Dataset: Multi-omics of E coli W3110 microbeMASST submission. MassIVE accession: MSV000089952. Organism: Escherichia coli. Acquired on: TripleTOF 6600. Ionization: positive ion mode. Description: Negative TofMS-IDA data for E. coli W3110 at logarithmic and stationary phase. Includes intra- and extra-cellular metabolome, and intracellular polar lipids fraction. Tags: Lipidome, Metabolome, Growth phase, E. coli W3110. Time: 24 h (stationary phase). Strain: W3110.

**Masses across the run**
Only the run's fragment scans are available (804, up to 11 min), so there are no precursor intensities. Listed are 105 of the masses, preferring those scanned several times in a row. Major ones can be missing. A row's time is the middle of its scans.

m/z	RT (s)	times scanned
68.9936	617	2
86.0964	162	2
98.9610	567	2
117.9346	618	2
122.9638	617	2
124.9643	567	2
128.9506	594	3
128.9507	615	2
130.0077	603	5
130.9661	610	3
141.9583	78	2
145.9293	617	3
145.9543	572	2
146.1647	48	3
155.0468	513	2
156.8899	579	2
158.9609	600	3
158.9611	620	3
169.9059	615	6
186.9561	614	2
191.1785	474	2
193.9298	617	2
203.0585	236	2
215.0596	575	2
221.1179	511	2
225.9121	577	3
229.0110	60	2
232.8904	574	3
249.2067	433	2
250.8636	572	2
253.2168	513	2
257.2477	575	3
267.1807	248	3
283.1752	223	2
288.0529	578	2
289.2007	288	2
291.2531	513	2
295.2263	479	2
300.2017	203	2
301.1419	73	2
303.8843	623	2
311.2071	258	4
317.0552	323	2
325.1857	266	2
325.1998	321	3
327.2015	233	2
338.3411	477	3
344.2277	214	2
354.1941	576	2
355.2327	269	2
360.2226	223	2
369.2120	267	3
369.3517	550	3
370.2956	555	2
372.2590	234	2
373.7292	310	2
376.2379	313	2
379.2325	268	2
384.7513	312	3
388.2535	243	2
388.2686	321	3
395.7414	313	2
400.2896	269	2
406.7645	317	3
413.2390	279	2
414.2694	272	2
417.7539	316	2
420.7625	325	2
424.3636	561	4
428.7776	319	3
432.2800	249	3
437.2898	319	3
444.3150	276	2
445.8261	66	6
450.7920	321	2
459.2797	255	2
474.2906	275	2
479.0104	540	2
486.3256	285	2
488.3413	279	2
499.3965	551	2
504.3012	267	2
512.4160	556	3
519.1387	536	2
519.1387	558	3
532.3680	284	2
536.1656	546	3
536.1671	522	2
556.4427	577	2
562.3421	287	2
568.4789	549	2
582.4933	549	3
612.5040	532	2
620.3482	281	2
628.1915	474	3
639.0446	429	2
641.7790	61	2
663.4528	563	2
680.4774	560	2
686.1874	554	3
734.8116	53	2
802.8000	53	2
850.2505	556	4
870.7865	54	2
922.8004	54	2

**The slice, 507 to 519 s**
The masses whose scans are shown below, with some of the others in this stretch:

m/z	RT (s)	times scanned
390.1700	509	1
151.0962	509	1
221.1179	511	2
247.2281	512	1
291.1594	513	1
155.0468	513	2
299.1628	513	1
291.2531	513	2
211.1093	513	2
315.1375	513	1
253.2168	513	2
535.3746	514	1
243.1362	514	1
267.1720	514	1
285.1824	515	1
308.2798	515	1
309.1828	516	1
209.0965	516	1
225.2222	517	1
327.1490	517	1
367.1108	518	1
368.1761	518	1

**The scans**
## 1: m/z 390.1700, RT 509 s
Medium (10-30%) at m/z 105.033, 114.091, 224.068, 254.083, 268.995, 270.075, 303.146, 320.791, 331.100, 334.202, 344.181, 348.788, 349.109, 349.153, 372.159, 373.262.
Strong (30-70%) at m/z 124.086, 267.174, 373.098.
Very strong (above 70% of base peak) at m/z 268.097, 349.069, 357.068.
Mass differences fit H2O to 372.159. Low-mass fragments fit 124.086 C6H10N3+.

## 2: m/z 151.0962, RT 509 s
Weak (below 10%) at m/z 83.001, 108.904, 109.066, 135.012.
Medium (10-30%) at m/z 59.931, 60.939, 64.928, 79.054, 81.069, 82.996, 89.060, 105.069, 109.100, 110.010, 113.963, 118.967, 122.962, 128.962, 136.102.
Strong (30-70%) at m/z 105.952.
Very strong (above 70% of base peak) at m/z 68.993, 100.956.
Tentative composition C6H15O4+. Some main peaks are unassigned, so the spectrum may be mixed.

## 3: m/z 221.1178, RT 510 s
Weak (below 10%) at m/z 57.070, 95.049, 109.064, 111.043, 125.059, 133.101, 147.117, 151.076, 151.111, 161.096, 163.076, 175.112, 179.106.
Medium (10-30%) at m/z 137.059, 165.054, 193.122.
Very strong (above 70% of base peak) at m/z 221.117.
The ion is C13H17O3+. Estimated probability 1.00.
Fragment ions:
m/z 57.070 C4H9+
m/z 111.043 C6H7O2+
m/z 125.059 C7H9O2+ (C6H8O lost)
m/z 133.101 C10H13+ (C3H4O3 lost)
m/z 137.059 C8H9O2+ (C5H8O lost)
m/z 151.076 C9H11O2+ (C4H6O lost)
m/z 151.111 C10H15O+ (C3H2O2 lost)
m/z 165.054 C9H9O3+ (C4H8 lost)
m/z 175.112 C12H15O+ (CH2O2 lost)
m/z 193.122 C12H17O2+ (CO lost)
m/z 221.117 C13H17O3+ (precursor)

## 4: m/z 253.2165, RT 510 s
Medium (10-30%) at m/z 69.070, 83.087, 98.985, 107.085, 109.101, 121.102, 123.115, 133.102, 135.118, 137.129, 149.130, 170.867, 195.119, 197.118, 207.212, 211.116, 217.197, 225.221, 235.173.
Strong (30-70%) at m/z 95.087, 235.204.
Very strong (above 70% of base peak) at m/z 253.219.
Mass differences fit CO to 225.221. Ranked ion formulas (unconfirmed): C16H29O2+ 0.90. If C16H29O2+: assigned product ions: 235.204 C16H27O+, 225.221 C15H29O+, 135.118 C10H15+, 133.102 C10H13+, 121.102 C9H13+, 109.101 C8H13+, 107.085 C8H11+, 95.087 C7H11+, 69.070 C5H9+.

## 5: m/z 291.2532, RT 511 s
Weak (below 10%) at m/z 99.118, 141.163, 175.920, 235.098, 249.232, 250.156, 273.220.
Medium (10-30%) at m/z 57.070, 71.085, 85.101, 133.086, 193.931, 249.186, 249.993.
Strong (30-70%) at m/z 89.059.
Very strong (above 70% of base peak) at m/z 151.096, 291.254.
[M+H]+ of C16H34O4; a weak lead is 2-[2-(2-decoxyethoxy)ethoxy]ethanol, CCCCCCCCCCOCCOCCOCCO or something close to it. Estimated probability 0.67. Class: Organooxygen compounds.
Fragment ions:
m/z 57.070 C4H9+
m/z 71.085 C5H11+
m/z 85.101 C6H13+
m/z 141.163 C10H21+
m/z 151.096 C6H15O4+
m/z 291.254 C16H35O4+ (precursor)

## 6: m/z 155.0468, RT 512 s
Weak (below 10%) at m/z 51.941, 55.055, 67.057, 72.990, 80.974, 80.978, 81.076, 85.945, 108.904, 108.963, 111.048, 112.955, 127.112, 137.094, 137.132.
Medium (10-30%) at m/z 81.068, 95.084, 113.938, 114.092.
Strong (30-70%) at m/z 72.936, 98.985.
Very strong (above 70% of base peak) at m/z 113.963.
Tentative composition C4H12O4P+. Some main peaks are unassigned, so the spectrum may be mixed.

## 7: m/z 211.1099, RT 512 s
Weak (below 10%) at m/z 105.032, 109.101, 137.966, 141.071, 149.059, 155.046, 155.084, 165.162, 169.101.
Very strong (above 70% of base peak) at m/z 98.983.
Tentative composition C8H20O4P+. This scan alone may not settle the call. Estimated probability 0.69.
Fragment ions:
m/z 98.983 H4O4P+
m/z 155.046 C4H12O4P+ (C4H8 lost)
Ranked candidates for C8H19O4P [M+H]+:
Di-n-butyl phosphate, CCCCOP(=O)(O)OCCCC 0.23
Octyl dihydrogen phosphate, CCCCCCCCOP(=O)(O)O 0.04
not listed 0.73

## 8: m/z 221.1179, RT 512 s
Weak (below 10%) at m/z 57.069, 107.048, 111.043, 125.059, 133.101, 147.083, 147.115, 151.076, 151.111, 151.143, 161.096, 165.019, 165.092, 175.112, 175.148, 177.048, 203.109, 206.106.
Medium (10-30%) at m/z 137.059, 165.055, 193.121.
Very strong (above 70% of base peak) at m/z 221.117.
The ion is C13H17O3+. Estimated probability 1.00.
Fragment ions:
m/z 57.069 C4H9+
m/z 111.043 C6H7O2+
m/z 125.059 C7H9O2+ (C6H8O lost)
m/z 133.101 C10H13+ (C3H4O3 lost)
m/z 137.059 C8H9O2+ (C5H8O lost)
m/z 151.076 C9H11O2+ (C4H6O lost)
m/z 151.111 C10H15O+ (C3H2O2 lost)
m/z 161.096 C11H13O+ (C2H4O2 lost)
m/z 165.055 C9H9O3+ (C4H8 lost)
m/z 165.092 C10H13O2+ (C3H4O lost)
m/z 175.112 C12H15O+ (CH2O2 lost)
m/z 193.121 C12H17O2+ (CO lost)
m/z 221.117 C13H17O3+ (precursor)

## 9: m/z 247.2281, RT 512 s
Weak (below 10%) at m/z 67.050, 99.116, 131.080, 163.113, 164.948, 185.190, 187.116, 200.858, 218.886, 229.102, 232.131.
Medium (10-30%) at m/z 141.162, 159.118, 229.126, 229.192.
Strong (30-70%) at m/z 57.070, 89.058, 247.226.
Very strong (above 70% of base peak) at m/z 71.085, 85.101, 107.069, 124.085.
Likely formula C14H30O3 ([M+H]+, ion C14H31O3+). Estimated probability 0.74.
Fragment ions:
m/z 57.070 C4H9+
m/z 71.085 C5H11+
m/z 85.101 C6H13+
m/z 99.116 C7H15+
m/z 107.069 C4H11O3+
m/z 185.190 C12H25O+ (C2H6O2 lost)
m/z 247.226 C14H31O3+ (precursor)
Ranked candidates for C14H30O3 [M+H]+:
2-(2-decoxyethoxy)ethanol, CCCCCCCCCCOCCOCCO 0.35
2-[2-(8-methylnonoxy)ethoxy]ethanol, CC(C)CCCCCCCOCCOCCO 0.04
not listed 0.61

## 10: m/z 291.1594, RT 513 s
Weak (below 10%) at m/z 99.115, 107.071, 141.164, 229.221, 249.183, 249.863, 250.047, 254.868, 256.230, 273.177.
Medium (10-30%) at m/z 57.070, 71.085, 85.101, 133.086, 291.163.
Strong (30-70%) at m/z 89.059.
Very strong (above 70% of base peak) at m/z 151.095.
Tentative composition C17H23O4+. Estimated probability 0.59.
Fragment ions:
m/z 57.070 C4H9+
m/z 71.085 C5H11+
m/z 85.101 C6H13+
m/z 151.095 C6H15O4+

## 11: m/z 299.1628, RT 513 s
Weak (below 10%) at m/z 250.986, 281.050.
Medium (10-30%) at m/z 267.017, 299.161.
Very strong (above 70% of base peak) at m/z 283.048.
The ion is C17H24NaO3+. This ion alone may not settle the call. Some main peaks are unassigned, so the spectrum may be mixed.

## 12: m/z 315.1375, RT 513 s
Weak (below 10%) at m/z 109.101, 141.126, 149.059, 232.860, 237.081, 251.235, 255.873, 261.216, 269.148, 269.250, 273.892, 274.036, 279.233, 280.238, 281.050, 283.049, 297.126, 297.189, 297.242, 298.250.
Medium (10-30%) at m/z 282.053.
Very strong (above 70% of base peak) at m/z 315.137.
Mass differences fit H2O to 297.126. Low-mass fragments fit 109.101 C8H13+.

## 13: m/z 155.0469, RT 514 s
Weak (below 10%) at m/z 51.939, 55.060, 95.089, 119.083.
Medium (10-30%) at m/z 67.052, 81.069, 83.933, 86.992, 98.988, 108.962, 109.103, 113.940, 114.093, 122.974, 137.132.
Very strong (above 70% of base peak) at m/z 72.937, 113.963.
Tentative composition C4H12O4P+. Some main peaks are unassigned, so the spectrum may be mixed.

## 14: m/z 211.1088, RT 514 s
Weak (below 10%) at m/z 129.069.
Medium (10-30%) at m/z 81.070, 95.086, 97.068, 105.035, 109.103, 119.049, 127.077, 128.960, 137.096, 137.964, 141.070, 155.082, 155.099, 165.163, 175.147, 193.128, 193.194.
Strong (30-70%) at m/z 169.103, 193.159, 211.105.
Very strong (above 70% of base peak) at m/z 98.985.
Likely formula C8H19O4P ([M+H]+, ion C8H20O4P+).

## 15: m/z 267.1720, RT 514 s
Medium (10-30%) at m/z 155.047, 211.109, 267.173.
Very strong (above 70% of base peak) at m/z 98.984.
Best structure, with high confidence: Tributyl phosphate, CCCCOP(=O)(OCCCC)OCCCC (C12H27O4P, [M+H]+). Estimated probability 0.92.
Fragment ions:
m/z 98.984 H4O4P+
m/z 155.047 C4H12O4P+
m/z 211.109 C8H20O4P+ from *OP(=O)(OCCCC)OCCCC
m/z 267.173 C12H28O4P+ (precursor)
Ranked candidates for C12H27O4P [M+H]+:
Tributyl phosphate, CCCCOP(=O)(OCCCC)OCCCC 0.92
not listed 0.08

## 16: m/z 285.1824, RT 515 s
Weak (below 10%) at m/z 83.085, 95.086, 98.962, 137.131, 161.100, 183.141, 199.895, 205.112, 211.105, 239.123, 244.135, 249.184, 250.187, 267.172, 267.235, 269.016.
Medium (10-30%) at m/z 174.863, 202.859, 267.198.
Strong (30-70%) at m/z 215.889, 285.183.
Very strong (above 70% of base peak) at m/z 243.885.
Comes out with scan 9, and together they fit one molecule, C14H30O3, as [M+H]+ there and [M+K]+ here. Without that clue: Tentative composition C12H30O5P+. This ion alone may not settle the call. Some main peaks are unassigned, so the spectrum may be mixed.

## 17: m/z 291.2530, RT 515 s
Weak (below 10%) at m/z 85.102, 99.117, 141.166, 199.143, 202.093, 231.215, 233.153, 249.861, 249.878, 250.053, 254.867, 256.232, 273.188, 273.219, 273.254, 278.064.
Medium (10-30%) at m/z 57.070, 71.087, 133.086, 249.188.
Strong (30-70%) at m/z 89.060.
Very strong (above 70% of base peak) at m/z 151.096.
Likely formula C16H34O4 ([M+H]+, ion C16H35O4+). Estimated probability 0.98. Class: Organooxygen compounds.
Fragment ions:
m/z 57.070 C4H9+
m/z 85.102 C6H13+
m/z 99.117 C7H15+
m/z 151.096 C6H15O4+
Ranked candidates for C16H34O4 [M+H]+:
2-[2-(2-decoxyethoxy)ethoxy]ethanol, CCCCCCCCCCOCCOCCOCCO 0.38
2-[2-[2-(3-methylnonoxy)ethoxy]ethoxy]ethanol, CCCCCCC(C)CCOCCOCCOCCO 0.09
2-[2-[2-(2-methylnonoxy)ethoxy]ethoxy]ethanol, CCCCCCCC(C)COCCOCCOCCO 0.04
2-[2-[2-(7-methylnonoxy)ethoxy]ethoxy]ethanol, CCC(C)CCCCCCOCCOCCOCCO 0.04
2-[2-[2-(4-methylnonoxy)ethoxy]ethoxy]ethanol, CCCCCC(C)CCCOCCOCCOCCO 0.03
not listed 0.42

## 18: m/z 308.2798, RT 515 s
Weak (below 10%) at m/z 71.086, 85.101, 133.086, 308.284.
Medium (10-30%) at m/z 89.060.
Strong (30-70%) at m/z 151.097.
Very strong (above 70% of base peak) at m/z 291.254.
Appears at about the same time as scan 5, and the two masses fit one molecule, C16H34O4, as [M+H]+ there and [M+NH4]+ here. So this ion is probably C16H38NO4+.
Fragment ions:
m/z 85.101 C6H13+
m/z 151.097 C6H15O4+
m/z 291.254 C16H35O4+ (NH3 lost)
Ranked candidates for C16H34O4 [M+NH4]+:
2-[2-(2-decoxyethoxy)ethoxy]ethanol, CCCCCCCCCCOCCOCCOCCO 0.20
2-[2-[2-(3-methylnonoxy)ethoxy]ethoxy]ethanol, CCCCCCC(C)CCOCCOCCOCCO 0.04
2-[2-[2-(8-methylnonoxy)ethoxy]ethoxy]ethanol, CC(C)CCCCCCCOCCOCCOCCO 0.04
2-[2-[2-(2-methylnonoxy)ethoxy]ethoxy]ethanol, CCCCCCCC(C)COCCOCCOCCO 0.03
not listed 0.69

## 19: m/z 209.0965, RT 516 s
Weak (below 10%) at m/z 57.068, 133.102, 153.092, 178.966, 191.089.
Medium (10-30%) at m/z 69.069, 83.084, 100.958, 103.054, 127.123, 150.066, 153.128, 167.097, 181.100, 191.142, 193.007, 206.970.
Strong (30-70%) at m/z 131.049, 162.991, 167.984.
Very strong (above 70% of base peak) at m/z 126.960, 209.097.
Tentative composition C15H13O+.

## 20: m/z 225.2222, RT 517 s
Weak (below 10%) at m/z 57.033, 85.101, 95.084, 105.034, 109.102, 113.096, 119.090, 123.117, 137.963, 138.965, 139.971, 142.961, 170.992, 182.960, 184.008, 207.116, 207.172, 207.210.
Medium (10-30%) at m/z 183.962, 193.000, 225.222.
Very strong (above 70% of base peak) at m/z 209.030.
Tentative composition C15H29O+. May be an in-source fragment. Some main peaks are unassigned, so the spectrum may be mixed.

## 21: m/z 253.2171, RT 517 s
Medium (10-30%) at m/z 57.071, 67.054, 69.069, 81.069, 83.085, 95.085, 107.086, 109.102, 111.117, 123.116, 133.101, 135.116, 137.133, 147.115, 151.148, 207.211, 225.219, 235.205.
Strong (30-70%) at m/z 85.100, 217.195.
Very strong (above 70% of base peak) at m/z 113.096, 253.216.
The ion is C16H29O2+. Estimated probability 0.98.
Fragment ions:
m/z 57.071 C4H9+
m/z 67.054 C5H7+
m/z 81.069 C6H9+
m/z 83.085 C6H11+
m/z 85.100 C6H13+
m/z 95.085 C7H11+
m/z 107.086 C8H11+
m/z 109.102 C8H13+
m/z 111.117 C8H15+
m/z 113.096 C7H13O+
m/z 123.116 C9H15+
m/z 133.101 C10H13+
m/z 135.116 C10H15+
m/z 137.133 C10H17+
m/z 151.148 C11H19+
m/z 207.211 C15H27+ (CH2O2 lost)
m/z 217.195 C16H25+ (2 H2O lost)
m/z 235.205 C16H27O+ (H2O lost)
m/z 253.216 C16H29O2+ (precursor)
Ranked candidates for C16H30O3 [M+H-H2O]+:
10-keto palmitic acid, CCCCCCC(=O)CCCCCCCCC(=O)O 0.20
not listed 0.80

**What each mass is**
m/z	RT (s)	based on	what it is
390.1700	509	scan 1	unknown
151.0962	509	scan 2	tentatively C6H15O4+ (the spectrum may be mixed)
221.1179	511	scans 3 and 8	C13H17O3+
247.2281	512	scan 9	probably C14H30O3 [M+H]+
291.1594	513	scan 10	tentatively C17H23O4+
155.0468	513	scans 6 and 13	tentatively C4H12O4P+ (the spectrum may be mixed)
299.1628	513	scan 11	probably C17H24NaO3+ (the spectrum may be mixed)
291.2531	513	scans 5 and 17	tentatively 2-[2-(2-decoxyethoxy)ethoxy]ethanol or an isomer, C16H34O4 [M+H]+, usually a lab contaminant
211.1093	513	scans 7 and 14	probably C8H19O4P [M+H]+
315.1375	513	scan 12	unknown
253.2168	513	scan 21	C16H29O2+
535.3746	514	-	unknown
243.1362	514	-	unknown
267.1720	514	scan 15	Tributyl phosphate, C12H27O4P [M+H]+, usually a lab contaminant
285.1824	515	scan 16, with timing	tentatively C12H30O5P+ (the spectrum may be mixed), though it may just be [M+K]+ of the molecule that gives 247.2281 (C14H30O3)
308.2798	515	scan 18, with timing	probably [M+NH4]+ of the molecule that gives 291.2531 (tentatively 2-[2-(2-decoxyethoxy)ethoxy]ethanol or an isomer), usually a lab contaminant
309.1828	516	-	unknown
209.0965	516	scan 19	tentatively C15H13O+
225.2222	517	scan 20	tentatively C15H29O+ (the spectrum may be mixed)
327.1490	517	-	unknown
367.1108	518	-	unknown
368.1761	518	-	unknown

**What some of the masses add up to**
- At 513 s, 2 masses probably come from one molecule, tentatively 2-[2-(2-decoxyethoxy)ethoxy]ethanol or an isomer (C16H34O4), usually a lab contaminant: 291.2531 [M+H]+ and 308.2798 [M+NH4]+.